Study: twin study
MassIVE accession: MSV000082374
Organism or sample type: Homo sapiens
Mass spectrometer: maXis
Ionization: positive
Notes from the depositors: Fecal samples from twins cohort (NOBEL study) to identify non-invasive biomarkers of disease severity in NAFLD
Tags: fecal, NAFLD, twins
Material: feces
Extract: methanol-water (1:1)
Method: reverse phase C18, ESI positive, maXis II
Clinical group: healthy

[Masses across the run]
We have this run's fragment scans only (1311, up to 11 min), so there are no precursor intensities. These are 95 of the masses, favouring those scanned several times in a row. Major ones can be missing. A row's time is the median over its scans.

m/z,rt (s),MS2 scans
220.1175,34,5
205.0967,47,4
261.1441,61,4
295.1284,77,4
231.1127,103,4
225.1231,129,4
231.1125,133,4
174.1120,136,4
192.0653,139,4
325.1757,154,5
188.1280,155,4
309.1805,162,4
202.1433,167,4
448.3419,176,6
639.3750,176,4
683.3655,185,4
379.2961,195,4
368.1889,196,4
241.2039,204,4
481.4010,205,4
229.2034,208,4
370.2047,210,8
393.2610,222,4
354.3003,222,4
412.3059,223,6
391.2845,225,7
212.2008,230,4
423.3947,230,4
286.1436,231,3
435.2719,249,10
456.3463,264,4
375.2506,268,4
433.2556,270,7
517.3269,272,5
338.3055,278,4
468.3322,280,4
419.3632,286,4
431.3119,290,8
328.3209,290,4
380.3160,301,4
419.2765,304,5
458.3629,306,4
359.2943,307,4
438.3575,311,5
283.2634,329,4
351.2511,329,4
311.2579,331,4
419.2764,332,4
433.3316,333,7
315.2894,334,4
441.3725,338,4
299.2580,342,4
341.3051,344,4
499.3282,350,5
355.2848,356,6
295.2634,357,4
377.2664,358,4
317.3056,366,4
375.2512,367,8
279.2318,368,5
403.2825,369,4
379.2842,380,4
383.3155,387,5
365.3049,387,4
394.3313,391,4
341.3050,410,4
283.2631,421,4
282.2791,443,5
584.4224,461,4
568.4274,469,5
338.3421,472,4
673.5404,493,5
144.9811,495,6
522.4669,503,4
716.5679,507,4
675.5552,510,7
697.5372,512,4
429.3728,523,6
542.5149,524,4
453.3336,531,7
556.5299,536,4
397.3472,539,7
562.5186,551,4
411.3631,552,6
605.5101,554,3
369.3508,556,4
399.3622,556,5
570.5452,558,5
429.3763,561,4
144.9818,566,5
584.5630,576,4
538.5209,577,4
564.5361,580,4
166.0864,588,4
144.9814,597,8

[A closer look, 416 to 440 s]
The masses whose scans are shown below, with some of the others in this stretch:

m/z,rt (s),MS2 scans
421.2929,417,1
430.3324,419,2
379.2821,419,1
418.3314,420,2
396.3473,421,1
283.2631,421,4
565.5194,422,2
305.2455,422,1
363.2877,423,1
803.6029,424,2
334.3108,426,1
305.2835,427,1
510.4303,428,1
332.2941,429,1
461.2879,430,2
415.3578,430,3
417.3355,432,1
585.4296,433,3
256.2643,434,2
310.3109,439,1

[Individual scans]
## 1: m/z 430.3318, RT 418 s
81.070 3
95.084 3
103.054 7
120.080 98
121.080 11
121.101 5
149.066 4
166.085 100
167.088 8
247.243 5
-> C27H44NO3+; most likely C27H43NO3 as [M+H]+. No structure assigned. Confidence 0.96.
Assigned peaks:
166.085 C9H12NO2+
121.101 C9H13+
120.080 C8H10N+
103.054 C8H7+

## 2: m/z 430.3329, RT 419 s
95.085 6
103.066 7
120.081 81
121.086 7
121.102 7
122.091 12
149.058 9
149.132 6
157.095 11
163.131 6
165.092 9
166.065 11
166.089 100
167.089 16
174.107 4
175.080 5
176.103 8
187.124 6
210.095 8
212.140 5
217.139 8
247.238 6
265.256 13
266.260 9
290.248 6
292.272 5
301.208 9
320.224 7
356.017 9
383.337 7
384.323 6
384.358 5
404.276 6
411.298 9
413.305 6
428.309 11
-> Ion formula C27H44NO3+; adduct and structure open. Some main peaks are unassigned, so the spectrum may be mixed.

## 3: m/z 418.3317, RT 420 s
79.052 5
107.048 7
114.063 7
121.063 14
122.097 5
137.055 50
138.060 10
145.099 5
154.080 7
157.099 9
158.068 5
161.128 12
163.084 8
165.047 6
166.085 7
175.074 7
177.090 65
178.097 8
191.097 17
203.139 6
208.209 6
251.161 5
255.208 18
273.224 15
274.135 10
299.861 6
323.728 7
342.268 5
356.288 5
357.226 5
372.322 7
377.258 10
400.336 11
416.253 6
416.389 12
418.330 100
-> Ion formula C26H44NO3+; adduct and structure open.

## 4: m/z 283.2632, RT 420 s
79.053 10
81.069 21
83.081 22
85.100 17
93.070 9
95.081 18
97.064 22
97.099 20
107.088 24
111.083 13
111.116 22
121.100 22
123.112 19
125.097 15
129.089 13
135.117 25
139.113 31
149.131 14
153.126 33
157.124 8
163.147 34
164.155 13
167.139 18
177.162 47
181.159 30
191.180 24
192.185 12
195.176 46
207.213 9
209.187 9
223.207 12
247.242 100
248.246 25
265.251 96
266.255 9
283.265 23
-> Ion formula C18H35O2+; adduct and structure open. A better scan would help confirm this. Confidence 0.98.
Assigned peaks:
283.265 C18H35O2+ (precursor)
265.251 C18H33O+ loss of H2O
247.242 C18H31+ loss of 2 H2O
181.159 C12H21O+
153.126 C10H17O+
135.117 C10H15+
121.100 C9H13+
111.116 C8H15+
97.064 C6H9O+
93.070 C7H9+
85.100 C6H13+
81.069 C6H9+
79.053 C6H7+

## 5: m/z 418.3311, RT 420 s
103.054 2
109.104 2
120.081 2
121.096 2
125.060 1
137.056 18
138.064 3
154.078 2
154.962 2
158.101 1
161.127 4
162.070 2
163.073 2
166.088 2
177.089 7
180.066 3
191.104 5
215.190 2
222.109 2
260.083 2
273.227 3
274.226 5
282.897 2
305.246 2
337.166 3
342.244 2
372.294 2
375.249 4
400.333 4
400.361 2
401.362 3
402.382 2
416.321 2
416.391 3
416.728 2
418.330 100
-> C24H45NNaO3+; most likely C24H45NO3 as [M+Na]+. No structure assigned. Confidence 0.88. Likely class: Carboxylic acids and derivatives. This ion alone may not settle the call.
Assigned peaks:
418.330 C24H45NNaO3+ (precursor)
305.246 C20H33O2+
222.109 C10H17NNaO3+
191.104 C10H16NaO2+
177.089 C9H14NaO2+
163.073 C10H11O2+
137.056 C6H10NaO2+
125.060 C7H9O2+
103.054 C8H7+

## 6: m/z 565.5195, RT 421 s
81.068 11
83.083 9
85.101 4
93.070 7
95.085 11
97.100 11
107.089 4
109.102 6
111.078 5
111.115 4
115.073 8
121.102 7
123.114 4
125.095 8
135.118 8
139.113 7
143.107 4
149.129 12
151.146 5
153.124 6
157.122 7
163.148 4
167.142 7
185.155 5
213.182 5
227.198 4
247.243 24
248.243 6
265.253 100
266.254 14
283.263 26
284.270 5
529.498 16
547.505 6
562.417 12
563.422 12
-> Ion formula C36H69O4+; adduct and structure open. Confidence 0.98. Likely class: Fatty Acyls. A better scan would help confirm this.
Assigned peaks:
547.505 C36H67O3+ loss of H2O
529.498 C36H65O2+ loss of 2 H2O
283.263 C18H35O2+
265.253 C18H33O+
167.142 C11H19O+
163.148 C12H19+
157.122 C9H17O2+
151.146 C11H19+
143.107 C8H15O2+
125.095 C8H13O+
121.102 C9H13+
111.115 C8H15+
109.102 C8H13+
95.085 C7H11+
93.070 C7H9+

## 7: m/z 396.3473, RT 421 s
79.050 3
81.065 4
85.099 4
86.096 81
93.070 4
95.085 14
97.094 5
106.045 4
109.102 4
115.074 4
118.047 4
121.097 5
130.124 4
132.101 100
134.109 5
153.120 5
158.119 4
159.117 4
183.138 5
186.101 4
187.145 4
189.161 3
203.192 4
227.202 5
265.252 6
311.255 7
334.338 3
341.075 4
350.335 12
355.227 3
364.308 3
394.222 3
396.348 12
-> Comes out with scan 5, and the two masses fit one molecule, C24H45NO3, as [M+Na]+ there and [M+H]+ here. That would make the ion C24H46NO3+.
Assigned peaks:
396.348 C24H46NO3+ (precursor)
311.255 C19H35O3+ loss of C5H11N
265.252 C18H33O+
183.138 C11H19O2+
132.101 C6H14NO2+
95.085 C7H11+
86.096 C5H12N+

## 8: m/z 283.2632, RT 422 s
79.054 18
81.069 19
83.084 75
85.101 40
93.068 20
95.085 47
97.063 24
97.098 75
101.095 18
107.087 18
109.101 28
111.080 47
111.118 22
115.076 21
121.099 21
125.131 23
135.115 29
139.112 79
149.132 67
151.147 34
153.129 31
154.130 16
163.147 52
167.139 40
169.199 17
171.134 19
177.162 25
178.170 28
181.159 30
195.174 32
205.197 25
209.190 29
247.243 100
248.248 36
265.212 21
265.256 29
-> Ion formula C18H35O2+; adduct and structure open.

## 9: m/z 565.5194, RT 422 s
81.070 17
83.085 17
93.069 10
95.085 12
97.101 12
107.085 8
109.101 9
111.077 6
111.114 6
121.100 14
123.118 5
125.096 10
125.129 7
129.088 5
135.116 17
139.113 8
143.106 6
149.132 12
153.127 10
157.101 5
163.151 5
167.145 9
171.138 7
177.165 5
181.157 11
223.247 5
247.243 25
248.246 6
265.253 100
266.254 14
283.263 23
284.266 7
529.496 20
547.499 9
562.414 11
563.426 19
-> Ion formula C36H69O4+; adduct and structure open. Confidence 1.00. Likely class: Fatty Acyls.
Assigned peaks:
529.496 C36H65O2+ loss of 2 H2O
283.263 C18H35O2+
265.253 C18H33O+
181.157 C12H21O+
171.138 C10H19O2+
157.101 C12H13+
153.127 C10H17O+
149.132 C11H17+
143.106 C8H15O2+
135.116 C10H15+
125.096 C8H13O+
121.100 C9H13+
109.101 C8H13+
107.085 C8H11+
97.101 C7H13+
95.085 C7H11+
93.069 C7H9+
83.085 C6H11+
81.070 C6H9+

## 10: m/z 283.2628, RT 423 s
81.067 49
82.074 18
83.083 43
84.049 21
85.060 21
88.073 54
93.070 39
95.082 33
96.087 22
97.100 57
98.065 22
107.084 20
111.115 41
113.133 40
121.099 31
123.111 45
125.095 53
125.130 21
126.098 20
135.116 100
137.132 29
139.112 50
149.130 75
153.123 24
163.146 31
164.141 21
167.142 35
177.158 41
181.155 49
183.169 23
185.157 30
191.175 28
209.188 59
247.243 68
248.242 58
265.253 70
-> Ion formula C18H35O2+; adduct and structure open. Some main peaks are unassigned, so the spectrum may be mixed.

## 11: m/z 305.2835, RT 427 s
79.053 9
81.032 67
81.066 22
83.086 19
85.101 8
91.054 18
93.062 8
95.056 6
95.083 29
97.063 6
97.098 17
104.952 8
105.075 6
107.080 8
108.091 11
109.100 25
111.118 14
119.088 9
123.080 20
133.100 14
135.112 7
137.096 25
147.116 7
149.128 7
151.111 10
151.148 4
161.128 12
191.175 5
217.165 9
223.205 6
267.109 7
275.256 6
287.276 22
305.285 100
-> Low-mass fragments fit 151.148 C11H19+, 147.116 C11H15+, 137.096 C9H13O+, 133.100 C10H13+, 91.054 C7H7+, 85.101 C6H13+, 83.086 C6H11+, 79.053 C6H7+. Possible markers: 91.054 (benzyl or tropylium).

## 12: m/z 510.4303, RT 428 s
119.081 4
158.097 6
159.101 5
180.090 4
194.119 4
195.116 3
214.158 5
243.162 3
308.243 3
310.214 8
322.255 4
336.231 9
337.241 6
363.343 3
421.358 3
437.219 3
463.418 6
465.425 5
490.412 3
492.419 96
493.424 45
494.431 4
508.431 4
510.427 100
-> Tentative composition C34H56NO2+. Confidence 0.76.
Assigned peaks:
510.427 C34H56NO2+ (precursor)
492.419 C34H54NO+ loss of H2O
310.214 C21H28NO+
214.158 C15H20N+

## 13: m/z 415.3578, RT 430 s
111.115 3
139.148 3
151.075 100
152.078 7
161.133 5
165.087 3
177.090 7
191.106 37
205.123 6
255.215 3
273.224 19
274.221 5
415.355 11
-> Tentative composition C28H47O2+. A better scan would help confirm this. Confidence 0.81.
Assigned peaks:
415.355 C28H47O2+ (precursor)
191.106 C12H15O2+
177.090 C11H13O2+
151.075 C9H11O2+
Candidates for C28H46O2 [M+H]+, with the chance of each:
10% dehydro-gamma-tocopherol, Cc1c(O)cc2c(c1C)OC(C)(CCCC(C)CCCC(C)CCCC(C)C)C=C2
6% CC(=CCCC1(C)CCc2cc(O)c(C)c(C)c2O1)CCCC(C)CCCC(C)C
6% CC(C)=CCCC(C)CCCC(C)CCCC1(C)CCc2cc(O)c(C)c(C)c2O1
4% CC(=CCCC(C)CCCC1(C)CCc2c(C)c(O)cc(C)c2O1)CCCC(C)C
4% CC(=CCCC(C)CCCC1(C)CCc2cc(O)c(C)c(C)c2O1)CCCC(C)C
70% not listed

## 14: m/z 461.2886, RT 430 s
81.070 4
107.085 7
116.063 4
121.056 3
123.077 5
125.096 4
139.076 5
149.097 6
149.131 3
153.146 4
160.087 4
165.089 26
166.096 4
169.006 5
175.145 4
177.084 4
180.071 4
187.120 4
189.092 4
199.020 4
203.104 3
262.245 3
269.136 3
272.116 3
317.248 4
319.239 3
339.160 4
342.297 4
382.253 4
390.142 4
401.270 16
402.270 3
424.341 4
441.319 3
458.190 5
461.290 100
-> Tentative composition C27H41O6+.

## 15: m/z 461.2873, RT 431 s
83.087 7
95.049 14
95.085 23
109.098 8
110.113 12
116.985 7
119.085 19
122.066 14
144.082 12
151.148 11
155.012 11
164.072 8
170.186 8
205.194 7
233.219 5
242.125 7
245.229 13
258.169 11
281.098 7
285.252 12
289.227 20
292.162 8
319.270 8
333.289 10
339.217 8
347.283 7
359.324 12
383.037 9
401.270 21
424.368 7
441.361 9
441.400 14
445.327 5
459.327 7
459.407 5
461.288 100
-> Tentative composition C25H42NaO6+.

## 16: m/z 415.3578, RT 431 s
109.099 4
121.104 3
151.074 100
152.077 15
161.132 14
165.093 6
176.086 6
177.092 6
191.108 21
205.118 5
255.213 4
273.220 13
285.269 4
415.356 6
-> Tentative composition C28H47O2+. A better scan would help confirm this. Confidence 0.81.
Assigned peaks:
415.356 C28H47O2+ (precursor)
273.220 C19H29O+
177.092 C11H13O2+
161.132 C12H17+
151.074 C9H11O2+
Candidates for C28H46O2 [M+H]+, with the chance of each:
10% dehydro-gamma-tocopherol, Cc1c(O)cc2c(c1C)OC(C)(CCCC(C)CCCC(C)CCCC(C)C)C=C2
6% CC(=CCCC1(C)CCc2cc(O)c(C)c(C)c2O1)CCCC(C)CCCC(C)C
6% CC(C)=CCCC(C)CCCC(C)CCCC1(C)CCc2cc(O)c(C)c(C)c2O1
4% CC(=CCCC(C)CCCC1(C)CCc2c(C)c(O)cc(C)c2O1)CCCC(C)C
4% CC(=CCCC(C)CCCC1(C)CCc2cc(O)c(C)c(C)c2O1)CCCC(C)C
70% not listed

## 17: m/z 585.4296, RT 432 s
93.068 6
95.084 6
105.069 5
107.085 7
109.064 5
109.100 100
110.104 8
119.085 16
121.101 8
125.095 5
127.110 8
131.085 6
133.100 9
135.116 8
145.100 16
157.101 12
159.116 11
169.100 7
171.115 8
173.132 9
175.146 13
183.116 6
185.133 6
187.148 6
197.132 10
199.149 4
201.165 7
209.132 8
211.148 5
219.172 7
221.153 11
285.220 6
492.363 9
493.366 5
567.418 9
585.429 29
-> Level 3: C40H56O3 | [M+H]+ | Antheraxanthin or isomer | C1C(C)=C(C=CC(C)=CC=CC(C)=CC=CC=C(C)C=CC=C(C)C=CC23OC2(C)CC(O)CC3(C)C)C(C)(C)CC1O. Belongs to Lipids and lipid-like molecules / Prenol lipids.
Assigned peaks:
585.429 C40H57O3+ (precursor)
221.153 C14H21O2+
211.148 C16H19+
209.132 C16H17+
197.132 C15H17+
187.148 C14H19+
185.133 C14H17+
183.116 C14H15+
175.146 C13H19+
173.132 C13H17+
171.115 C13H15+
169.100 C13H13+
159.116 C12H15+
157.101 C12H13+
145.100 C11H13+
135.116 C10H15+
133.100 C10H13+
131.085 C10H11+
121.101 C9H13+
119.085 C9H11+
109.100 C8H13+
107.085 C8H11+
105.069 C8H9+
95.084 C7H11+

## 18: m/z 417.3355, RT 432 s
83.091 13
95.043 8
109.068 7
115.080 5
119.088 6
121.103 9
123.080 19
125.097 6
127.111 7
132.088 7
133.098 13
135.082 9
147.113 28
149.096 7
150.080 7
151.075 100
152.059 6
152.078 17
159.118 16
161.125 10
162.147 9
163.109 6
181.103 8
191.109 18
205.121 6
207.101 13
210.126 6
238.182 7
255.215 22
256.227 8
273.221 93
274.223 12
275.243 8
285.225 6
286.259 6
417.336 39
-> Ion formula C27H45O3+; adduct and structure open. Confidence 0.94.
Assigned peaks:
417.336 C27H45O3+ (precursor)
273.221 C19H29O+
207.101 C12H15O3+
205.121 C13H17O2+
151.075 C9H11O2+
149.096 C10H13O+
127.111 C8H15O+
125.097 C8H13O+
123.080 C8H11O+
Candidates for C27H44O3 [M+H]+, with the chance of each:
10% CC1CCC2(OC1)OC1CC3C4CCC5CCC(O)CC5(C)C4CCC3(C)C1C2C
9% Tigogenin, CC1CCC2(OC1)OC1CC3C4CCC5CC(O)CCC5(C)C4CCC3(C)C1C2C
6% CC1=C(CCC(C)CO)OC2CC3C4CCC5CC(O)CCC5(C)C4CCC3(C)C12
5% CC1CCC2(OC1)OC1CC3C4CCC5CCCCC5(C)C4CC(O)C3(C)C1C2C
70% not listed

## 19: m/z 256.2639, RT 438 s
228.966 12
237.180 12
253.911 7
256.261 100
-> Tentative composition C16H34NO+.

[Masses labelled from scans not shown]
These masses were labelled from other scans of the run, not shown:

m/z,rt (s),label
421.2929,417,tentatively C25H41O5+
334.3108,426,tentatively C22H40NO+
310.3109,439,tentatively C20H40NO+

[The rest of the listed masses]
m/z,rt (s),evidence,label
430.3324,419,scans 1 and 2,probably C27H43NO3 [M+H]+
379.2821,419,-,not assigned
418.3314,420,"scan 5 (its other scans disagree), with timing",probably [M+Na]+ of the molecule that gives 396.3473 (C24H45NO3)
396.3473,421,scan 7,probably C24H45NO3 [M+H]+
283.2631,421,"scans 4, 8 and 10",probably C18H35O2+
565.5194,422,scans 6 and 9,probably C36H69O4+
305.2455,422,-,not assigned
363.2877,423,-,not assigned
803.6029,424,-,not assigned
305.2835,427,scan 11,not assigned
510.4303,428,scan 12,tentatively C34H56NO2+
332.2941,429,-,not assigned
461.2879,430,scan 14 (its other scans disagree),tentatively C27H41O6+
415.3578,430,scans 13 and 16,tentatively C28H47O2+
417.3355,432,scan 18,C27H45O3+
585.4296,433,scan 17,"tentatively Antheraxanthin or an isomer, C40H56O3 [M+H]+"
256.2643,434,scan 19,tentatively C16H34NO+

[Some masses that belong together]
- At 421 s, 2 masses probably come from one molecule, C24H45NO3: 396.3473 [M+H]+ and 418.3314 [M+Na]+.